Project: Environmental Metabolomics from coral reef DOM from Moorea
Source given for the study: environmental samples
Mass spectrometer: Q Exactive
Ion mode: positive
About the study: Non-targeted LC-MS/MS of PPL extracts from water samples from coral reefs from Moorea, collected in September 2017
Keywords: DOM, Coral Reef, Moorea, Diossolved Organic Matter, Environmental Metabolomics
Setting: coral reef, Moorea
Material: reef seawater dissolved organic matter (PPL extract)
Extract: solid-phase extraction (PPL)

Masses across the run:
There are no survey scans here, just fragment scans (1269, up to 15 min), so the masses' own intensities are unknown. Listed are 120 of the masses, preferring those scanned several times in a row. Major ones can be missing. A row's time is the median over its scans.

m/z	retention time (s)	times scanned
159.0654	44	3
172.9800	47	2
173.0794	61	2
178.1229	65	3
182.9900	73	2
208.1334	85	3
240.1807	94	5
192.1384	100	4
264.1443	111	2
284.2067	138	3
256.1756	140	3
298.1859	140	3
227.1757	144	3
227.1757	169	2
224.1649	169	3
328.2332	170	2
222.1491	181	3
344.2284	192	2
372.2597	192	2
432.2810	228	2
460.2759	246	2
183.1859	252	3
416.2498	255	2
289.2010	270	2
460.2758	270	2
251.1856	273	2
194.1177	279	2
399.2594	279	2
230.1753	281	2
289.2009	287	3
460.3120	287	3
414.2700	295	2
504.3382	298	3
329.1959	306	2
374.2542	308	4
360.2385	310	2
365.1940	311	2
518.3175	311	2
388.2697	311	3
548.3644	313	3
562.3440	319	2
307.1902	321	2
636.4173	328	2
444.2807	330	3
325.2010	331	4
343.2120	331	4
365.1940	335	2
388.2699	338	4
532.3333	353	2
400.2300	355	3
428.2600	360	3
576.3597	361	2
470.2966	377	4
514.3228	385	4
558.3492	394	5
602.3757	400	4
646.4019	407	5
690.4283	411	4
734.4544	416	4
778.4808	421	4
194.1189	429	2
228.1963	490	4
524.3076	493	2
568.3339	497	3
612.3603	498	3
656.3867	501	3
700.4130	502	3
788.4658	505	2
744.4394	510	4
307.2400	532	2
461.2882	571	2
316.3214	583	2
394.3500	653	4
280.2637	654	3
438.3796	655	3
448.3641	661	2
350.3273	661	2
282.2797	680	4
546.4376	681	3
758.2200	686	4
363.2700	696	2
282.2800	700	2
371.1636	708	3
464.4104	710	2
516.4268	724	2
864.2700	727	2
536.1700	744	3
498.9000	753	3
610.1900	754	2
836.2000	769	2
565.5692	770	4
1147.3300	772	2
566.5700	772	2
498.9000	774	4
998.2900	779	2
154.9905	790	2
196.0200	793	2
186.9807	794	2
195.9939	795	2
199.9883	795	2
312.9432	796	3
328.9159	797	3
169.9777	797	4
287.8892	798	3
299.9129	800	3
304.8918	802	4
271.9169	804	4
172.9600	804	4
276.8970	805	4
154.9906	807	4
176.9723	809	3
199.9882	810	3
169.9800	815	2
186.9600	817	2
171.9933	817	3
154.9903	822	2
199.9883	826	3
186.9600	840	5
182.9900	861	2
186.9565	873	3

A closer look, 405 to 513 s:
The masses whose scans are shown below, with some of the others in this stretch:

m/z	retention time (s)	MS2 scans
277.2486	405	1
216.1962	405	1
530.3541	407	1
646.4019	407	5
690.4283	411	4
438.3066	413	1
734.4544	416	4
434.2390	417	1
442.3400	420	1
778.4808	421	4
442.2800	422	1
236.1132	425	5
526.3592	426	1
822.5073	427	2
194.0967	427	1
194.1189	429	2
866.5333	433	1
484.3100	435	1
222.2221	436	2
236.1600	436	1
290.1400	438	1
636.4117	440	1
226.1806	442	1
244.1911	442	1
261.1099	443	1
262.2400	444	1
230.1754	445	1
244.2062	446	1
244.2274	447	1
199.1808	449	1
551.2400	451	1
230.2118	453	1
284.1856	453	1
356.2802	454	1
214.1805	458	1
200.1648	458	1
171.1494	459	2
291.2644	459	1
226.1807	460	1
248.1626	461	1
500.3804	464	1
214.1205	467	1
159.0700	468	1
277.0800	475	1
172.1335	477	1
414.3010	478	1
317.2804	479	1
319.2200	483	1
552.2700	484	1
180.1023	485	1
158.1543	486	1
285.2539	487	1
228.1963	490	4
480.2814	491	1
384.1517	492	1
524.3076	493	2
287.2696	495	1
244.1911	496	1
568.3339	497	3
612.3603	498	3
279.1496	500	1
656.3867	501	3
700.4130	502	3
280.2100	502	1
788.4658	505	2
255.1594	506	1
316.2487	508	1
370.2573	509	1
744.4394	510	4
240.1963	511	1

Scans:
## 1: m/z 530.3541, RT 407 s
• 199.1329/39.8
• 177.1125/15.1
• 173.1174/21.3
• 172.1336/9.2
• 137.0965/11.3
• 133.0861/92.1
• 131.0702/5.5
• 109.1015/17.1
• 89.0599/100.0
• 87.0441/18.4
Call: Likely formula C24H48O11 ([M+NH4]+, ion C24H52NO11+). Estimated probability 0.95.

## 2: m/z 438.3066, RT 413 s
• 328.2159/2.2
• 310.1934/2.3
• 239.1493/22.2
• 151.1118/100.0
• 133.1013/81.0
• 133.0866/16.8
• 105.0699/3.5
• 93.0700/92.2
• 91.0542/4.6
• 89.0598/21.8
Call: Ion formula probably C21H44NO8+. Another ion of the same compound would help confirm this. Estimated probability 0.72.

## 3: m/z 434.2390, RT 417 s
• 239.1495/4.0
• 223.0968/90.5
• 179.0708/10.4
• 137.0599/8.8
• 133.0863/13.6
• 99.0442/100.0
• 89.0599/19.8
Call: Likely formula C20H32O9 ([M+NH4]+, ion C20H36NO9+). Estimated probability 0.98.

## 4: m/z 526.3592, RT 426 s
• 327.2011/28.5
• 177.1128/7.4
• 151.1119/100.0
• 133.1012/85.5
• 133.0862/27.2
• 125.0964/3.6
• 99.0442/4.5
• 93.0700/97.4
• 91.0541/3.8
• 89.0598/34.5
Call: Ion formula probably C25H52NO10+. Estimated probability 0.51.

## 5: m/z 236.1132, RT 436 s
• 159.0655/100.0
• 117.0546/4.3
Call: Likely triacetin, CC(=O)OCC(COC(C)=O)OC(C)=O or a close isomer (C9H14O6, [M+NH4]+). Estimated probability 0.88.
Ranked candidates for C9H14O6 [M+NH4]+: triacetin, CC(=O)OCC(COC(C)=O)OC(C)=O 45% | other 55%

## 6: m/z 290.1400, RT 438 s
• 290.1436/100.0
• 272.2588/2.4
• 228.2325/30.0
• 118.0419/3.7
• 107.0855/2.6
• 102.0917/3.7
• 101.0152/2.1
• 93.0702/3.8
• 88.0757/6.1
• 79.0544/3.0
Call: Small ions: 107.0855 C8H11+, 102.0917 C5H12NO+, 93.0702 C7H9+, 88.0757 C4H10NO+, 79.0544 C6H7+.

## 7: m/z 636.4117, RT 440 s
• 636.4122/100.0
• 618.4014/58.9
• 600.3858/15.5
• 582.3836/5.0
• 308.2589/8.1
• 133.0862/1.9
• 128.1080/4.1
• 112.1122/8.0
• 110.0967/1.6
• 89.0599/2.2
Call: Precursor loses H2O to 618.4014. Likely formula C35H57NO9 ([M+H]+, ion C35H58NO9+). A better scan would help confirm this. Estimated probability 0.71.

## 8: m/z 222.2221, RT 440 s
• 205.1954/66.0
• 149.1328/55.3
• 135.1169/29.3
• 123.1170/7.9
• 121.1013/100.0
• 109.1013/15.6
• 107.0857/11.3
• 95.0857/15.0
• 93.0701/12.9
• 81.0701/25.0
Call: Composition C15H28N+; not identified further. Estimated probability 1.00.

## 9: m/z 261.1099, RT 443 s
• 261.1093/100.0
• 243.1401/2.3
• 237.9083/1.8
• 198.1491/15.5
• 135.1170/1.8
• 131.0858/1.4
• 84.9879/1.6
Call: Ion formula probably C13H18NaO4+. A better scan would help confirm this.

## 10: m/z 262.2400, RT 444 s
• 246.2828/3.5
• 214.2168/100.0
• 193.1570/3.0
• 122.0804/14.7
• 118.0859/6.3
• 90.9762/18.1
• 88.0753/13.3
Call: Not annotated.

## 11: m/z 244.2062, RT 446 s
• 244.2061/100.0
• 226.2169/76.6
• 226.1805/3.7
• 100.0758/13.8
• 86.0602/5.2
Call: Not annotated.

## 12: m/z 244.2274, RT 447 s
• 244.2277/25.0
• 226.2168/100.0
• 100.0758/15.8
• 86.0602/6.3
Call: Likely formula C14H29NO2 ([M+H]+, ion C14H30NO2+). Estimated probability 0.95.

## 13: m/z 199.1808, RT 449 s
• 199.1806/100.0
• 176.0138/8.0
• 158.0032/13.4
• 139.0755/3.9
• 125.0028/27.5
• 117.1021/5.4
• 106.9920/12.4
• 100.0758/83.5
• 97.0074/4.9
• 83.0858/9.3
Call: Likely formula C11H22N2O ([M+H]+, ion C11H23N2O+). Estimated probability 0.77.

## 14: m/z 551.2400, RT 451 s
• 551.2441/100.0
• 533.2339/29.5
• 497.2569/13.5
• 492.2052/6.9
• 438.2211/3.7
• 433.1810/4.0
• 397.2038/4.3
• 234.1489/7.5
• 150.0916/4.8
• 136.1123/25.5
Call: Small ions: 150.0916 C9H12NO+, 136.1123 C9H14N+.

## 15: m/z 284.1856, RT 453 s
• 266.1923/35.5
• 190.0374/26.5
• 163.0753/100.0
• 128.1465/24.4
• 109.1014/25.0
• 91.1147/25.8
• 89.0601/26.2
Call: Composition C15H26NO4+; not identified further. A better scan would help confirm this.

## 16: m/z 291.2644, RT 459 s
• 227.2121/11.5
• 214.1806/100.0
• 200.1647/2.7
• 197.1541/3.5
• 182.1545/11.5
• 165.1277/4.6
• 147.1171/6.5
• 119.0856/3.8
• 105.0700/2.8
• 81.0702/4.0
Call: Formula candidates: C15H35N2O3+ 0.28.

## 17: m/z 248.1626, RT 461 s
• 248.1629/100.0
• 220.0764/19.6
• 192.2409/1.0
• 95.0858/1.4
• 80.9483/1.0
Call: Composition C13H23NNaO2+; not identified further. Another ion of the same compound would help confirm this.

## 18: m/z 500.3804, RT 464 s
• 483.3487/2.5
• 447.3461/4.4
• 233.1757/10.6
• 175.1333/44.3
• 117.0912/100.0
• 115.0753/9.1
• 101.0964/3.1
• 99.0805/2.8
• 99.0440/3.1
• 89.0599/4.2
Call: Likely PPG (8), CC(O)COC(C)COC(C)COC(C)COC(C)COC(C)COC(C)COC(C)CO (C24H50O9, [M+NH4]+). Estimated probability 0.77. Likely class: Organooxygen compounds.
Ranked candidates for C24H50O9 [M+NH4]+: PPG (8), CC(O)COC(C)COC(C)COC(C)COC(C)COC(C)COC(C)COC(C)CO 77% | OCCCOCCCOCCCOCCCOCCCOCCCOCCCOCCCO 5% | CC(O)COC(C)COC(C)COC(C)COCC(C)OCC(C)OCC(C)OCC(C)O 4% | other 14%

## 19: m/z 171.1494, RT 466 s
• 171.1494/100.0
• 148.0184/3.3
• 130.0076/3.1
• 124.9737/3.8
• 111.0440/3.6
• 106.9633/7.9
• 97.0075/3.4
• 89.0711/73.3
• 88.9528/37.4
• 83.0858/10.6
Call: Likely formula C9H18N2O ([M+H]+, ion C9H19N2O+). A better scan would help confirm this. Estimated probability 0.89.

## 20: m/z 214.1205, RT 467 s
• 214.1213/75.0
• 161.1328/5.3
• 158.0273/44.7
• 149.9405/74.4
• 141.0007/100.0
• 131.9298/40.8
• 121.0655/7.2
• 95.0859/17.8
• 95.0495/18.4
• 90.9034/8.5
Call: Composition C12H17NNaO+; not identified further. Another ion of the same compound would help confirm this. Much of the strong signal is not assigned to this ion.

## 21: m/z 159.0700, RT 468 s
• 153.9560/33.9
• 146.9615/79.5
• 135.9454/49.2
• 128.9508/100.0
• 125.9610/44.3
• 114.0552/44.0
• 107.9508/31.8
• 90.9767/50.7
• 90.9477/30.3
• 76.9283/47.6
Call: Likely inorganic or metal-containing ion. A better scan would help confirm this. Estimated probability 0.78.

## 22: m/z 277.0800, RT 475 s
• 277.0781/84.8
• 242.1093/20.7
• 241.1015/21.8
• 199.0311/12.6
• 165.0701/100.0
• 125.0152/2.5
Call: Formula candidates: C16H15ClFO+ 0.14.

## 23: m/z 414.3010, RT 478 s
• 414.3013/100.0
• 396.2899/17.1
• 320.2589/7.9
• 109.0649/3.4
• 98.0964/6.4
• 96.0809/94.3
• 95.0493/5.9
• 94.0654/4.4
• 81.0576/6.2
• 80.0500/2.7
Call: Composition C26H40NO3+; not identified further. Estimated probability 0.99.

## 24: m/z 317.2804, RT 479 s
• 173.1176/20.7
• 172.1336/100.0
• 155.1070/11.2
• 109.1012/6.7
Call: Ion formula probably C17H37N2O3+. Another ion of the same compound would help confirm this. Estimated probability 0.53.

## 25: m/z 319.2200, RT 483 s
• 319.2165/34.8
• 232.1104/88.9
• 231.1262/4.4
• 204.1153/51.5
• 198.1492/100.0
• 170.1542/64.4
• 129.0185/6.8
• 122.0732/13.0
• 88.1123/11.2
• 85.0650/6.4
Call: Small ions: 88.1123 C5H14N+, 85.0650 C5H9O+.

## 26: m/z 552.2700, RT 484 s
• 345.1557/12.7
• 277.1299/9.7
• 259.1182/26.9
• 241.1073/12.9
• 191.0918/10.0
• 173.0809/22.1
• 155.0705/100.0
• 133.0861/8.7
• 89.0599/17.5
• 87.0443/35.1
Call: Small ions: 155.0705 C8H11O3+, 133.0861 C6H13O3+, 89.0599 C4H9O2+, 87.0443 C4H7O2+. Formula candidates: C26H44NNaO8P+ 0.09.

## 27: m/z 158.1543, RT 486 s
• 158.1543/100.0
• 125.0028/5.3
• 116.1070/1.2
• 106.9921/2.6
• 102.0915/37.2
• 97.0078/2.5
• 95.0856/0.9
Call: Composition C9H20NO+; not identified further. Estimated probability 1.00.

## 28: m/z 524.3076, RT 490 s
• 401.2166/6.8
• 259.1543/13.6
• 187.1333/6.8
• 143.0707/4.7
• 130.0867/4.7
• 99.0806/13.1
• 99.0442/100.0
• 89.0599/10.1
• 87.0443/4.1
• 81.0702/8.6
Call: Likely formula C24H42O11 ([M+NH4]+, ion C24H46NO11+). Estimated probability 0.94.

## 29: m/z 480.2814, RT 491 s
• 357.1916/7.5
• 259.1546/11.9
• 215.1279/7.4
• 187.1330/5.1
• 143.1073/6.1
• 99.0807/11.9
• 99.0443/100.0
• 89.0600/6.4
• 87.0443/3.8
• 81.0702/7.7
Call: Likely formula C22H38O10 ([M+NH4]+, ion C22H42NO10+). Estimated probability 0.99.

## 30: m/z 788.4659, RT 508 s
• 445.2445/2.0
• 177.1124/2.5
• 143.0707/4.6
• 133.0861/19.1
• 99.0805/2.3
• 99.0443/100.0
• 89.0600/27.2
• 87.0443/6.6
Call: Likely formula C36H66O17 ([M+NH4]+, ion C36H70NO17+). Estimated probability 0.95.

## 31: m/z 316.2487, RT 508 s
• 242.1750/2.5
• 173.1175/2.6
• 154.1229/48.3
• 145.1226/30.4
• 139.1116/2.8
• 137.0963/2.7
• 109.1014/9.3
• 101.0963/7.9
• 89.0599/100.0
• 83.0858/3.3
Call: Composition C17H34NO4+; not identified further. Estimated probability 0.94.

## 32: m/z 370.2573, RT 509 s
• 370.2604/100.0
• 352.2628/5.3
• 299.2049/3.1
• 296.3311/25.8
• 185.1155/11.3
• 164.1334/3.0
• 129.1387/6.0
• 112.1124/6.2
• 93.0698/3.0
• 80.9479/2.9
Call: Small ions: 129.1387 C7H17N2+, 112.1124 C7H14N+, 93.0698 C7H9+.

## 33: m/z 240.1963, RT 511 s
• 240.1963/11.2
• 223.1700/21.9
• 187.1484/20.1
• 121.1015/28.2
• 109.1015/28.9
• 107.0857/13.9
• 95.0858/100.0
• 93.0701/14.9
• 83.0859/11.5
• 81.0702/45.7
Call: Composition C14H26NO2+; not identified further. Estimated probability 0.99.

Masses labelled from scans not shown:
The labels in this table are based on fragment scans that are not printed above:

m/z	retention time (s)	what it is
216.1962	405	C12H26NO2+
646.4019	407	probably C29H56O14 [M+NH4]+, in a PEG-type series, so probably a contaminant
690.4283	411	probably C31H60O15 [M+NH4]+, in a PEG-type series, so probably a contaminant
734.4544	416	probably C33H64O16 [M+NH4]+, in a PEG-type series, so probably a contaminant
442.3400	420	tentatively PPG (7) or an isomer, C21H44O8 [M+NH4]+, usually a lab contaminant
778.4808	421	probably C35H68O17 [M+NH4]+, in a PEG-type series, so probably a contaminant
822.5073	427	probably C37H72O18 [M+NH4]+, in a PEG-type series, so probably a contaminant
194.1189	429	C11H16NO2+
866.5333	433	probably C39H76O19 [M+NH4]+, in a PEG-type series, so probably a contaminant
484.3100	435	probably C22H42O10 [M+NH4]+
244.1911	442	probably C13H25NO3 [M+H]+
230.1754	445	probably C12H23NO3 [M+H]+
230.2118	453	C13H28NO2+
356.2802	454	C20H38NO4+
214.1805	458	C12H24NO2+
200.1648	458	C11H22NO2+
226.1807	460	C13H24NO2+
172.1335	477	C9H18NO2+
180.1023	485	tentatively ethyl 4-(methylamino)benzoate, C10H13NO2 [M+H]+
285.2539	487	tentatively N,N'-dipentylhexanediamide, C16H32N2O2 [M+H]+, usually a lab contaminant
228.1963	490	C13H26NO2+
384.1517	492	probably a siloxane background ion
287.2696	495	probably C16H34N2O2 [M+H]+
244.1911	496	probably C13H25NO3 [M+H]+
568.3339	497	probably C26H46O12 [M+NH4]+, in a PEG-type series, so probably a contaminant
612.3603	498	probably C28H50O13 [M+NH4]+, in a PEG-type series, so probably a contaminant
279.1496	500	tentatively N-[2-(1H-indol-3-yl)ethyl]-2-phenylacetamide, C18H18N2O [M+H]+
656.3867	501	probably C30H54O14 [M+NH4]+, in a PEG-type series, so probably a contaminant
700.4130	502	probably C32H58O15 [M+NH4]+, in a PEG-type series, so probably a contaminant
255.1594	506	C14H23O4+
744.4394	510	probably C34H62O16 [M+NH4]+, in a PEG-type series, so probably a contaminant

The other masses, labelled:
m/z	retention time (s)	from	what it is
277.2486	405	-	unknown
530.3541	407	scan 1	probably C24H48O11 [M+NH4]+
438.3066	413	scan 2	tentatively C21H44NO8+
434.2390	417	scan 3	probably C20H32O9 [M+NH4]+
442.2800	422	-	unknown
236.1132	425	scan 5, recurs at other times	likely triacetin or an isomer, C9H14O6 [M+NH4]+ (perhaps background, or a peak's tail)
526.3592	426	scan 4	tentatively C25H52NO10+
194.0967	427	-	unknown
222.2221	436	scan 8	C15H28N+
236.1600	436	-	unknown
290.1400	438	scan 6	unknown
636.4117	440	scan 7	probably C35H57NO9 [M+H]+
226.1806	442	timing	probably [M+H-H2O]+ of the molecule that gives 244.1911 (C13H25NO3)
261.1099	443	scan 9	tentatively C13H18NaO4+
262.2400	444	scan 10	unknown
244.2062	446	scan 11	unknown
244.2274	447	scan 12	probably C14H29NO2 [M+H]+
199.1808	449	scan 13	probably C11H22N2O [M+H]+
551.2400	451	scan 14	unknown
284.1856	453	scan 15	probably C15H26NO4+
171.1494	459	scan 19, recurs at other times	probably C9H18N2O [M+H]+ (perhaps background, or a peak's tail)
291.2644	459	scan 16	unknown
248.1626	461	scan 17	probably C13H23NNaO2+
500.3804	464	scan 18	likely PPG (8), C24H50O9 [M+NH4]+, usually a lab contaminant
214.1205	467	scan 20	probably C12H17NNaO+ (the spectrum may be mixed)
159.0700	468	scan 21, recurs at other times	probably an inorganic or metal-containing ion (perhaps background, or a peak's tail)
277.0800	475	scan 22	unknown
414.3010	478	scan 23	C26H40NO3+
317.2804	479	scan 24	tentatively C17H37N2O3+
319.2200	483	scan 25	unknown
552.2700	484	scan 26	unknown
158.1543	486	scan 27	C9H20NO+
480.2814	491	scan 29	probably C22H38O10 [M+NH4]+, in a PEG-type series, so probably a contaminant
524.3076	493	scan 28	probably C24H42O11 [M+NH4]+, in a PEG-type series, so probably a contaminant
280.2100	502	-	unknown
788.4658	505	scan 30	probably C36H66O17 [M+NH4]+, in a PEG-type series, so probably a contaminant
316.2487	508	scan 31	C17H34NO4+
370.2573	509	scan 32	unknown
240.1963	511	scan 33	C14H26NO2+

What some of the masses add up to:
- At 442 s, 2 masses probably come from one molecule, C13H25NO3: 244.1911 [M+H]+ and 226.1806 [M+H-H2O]+.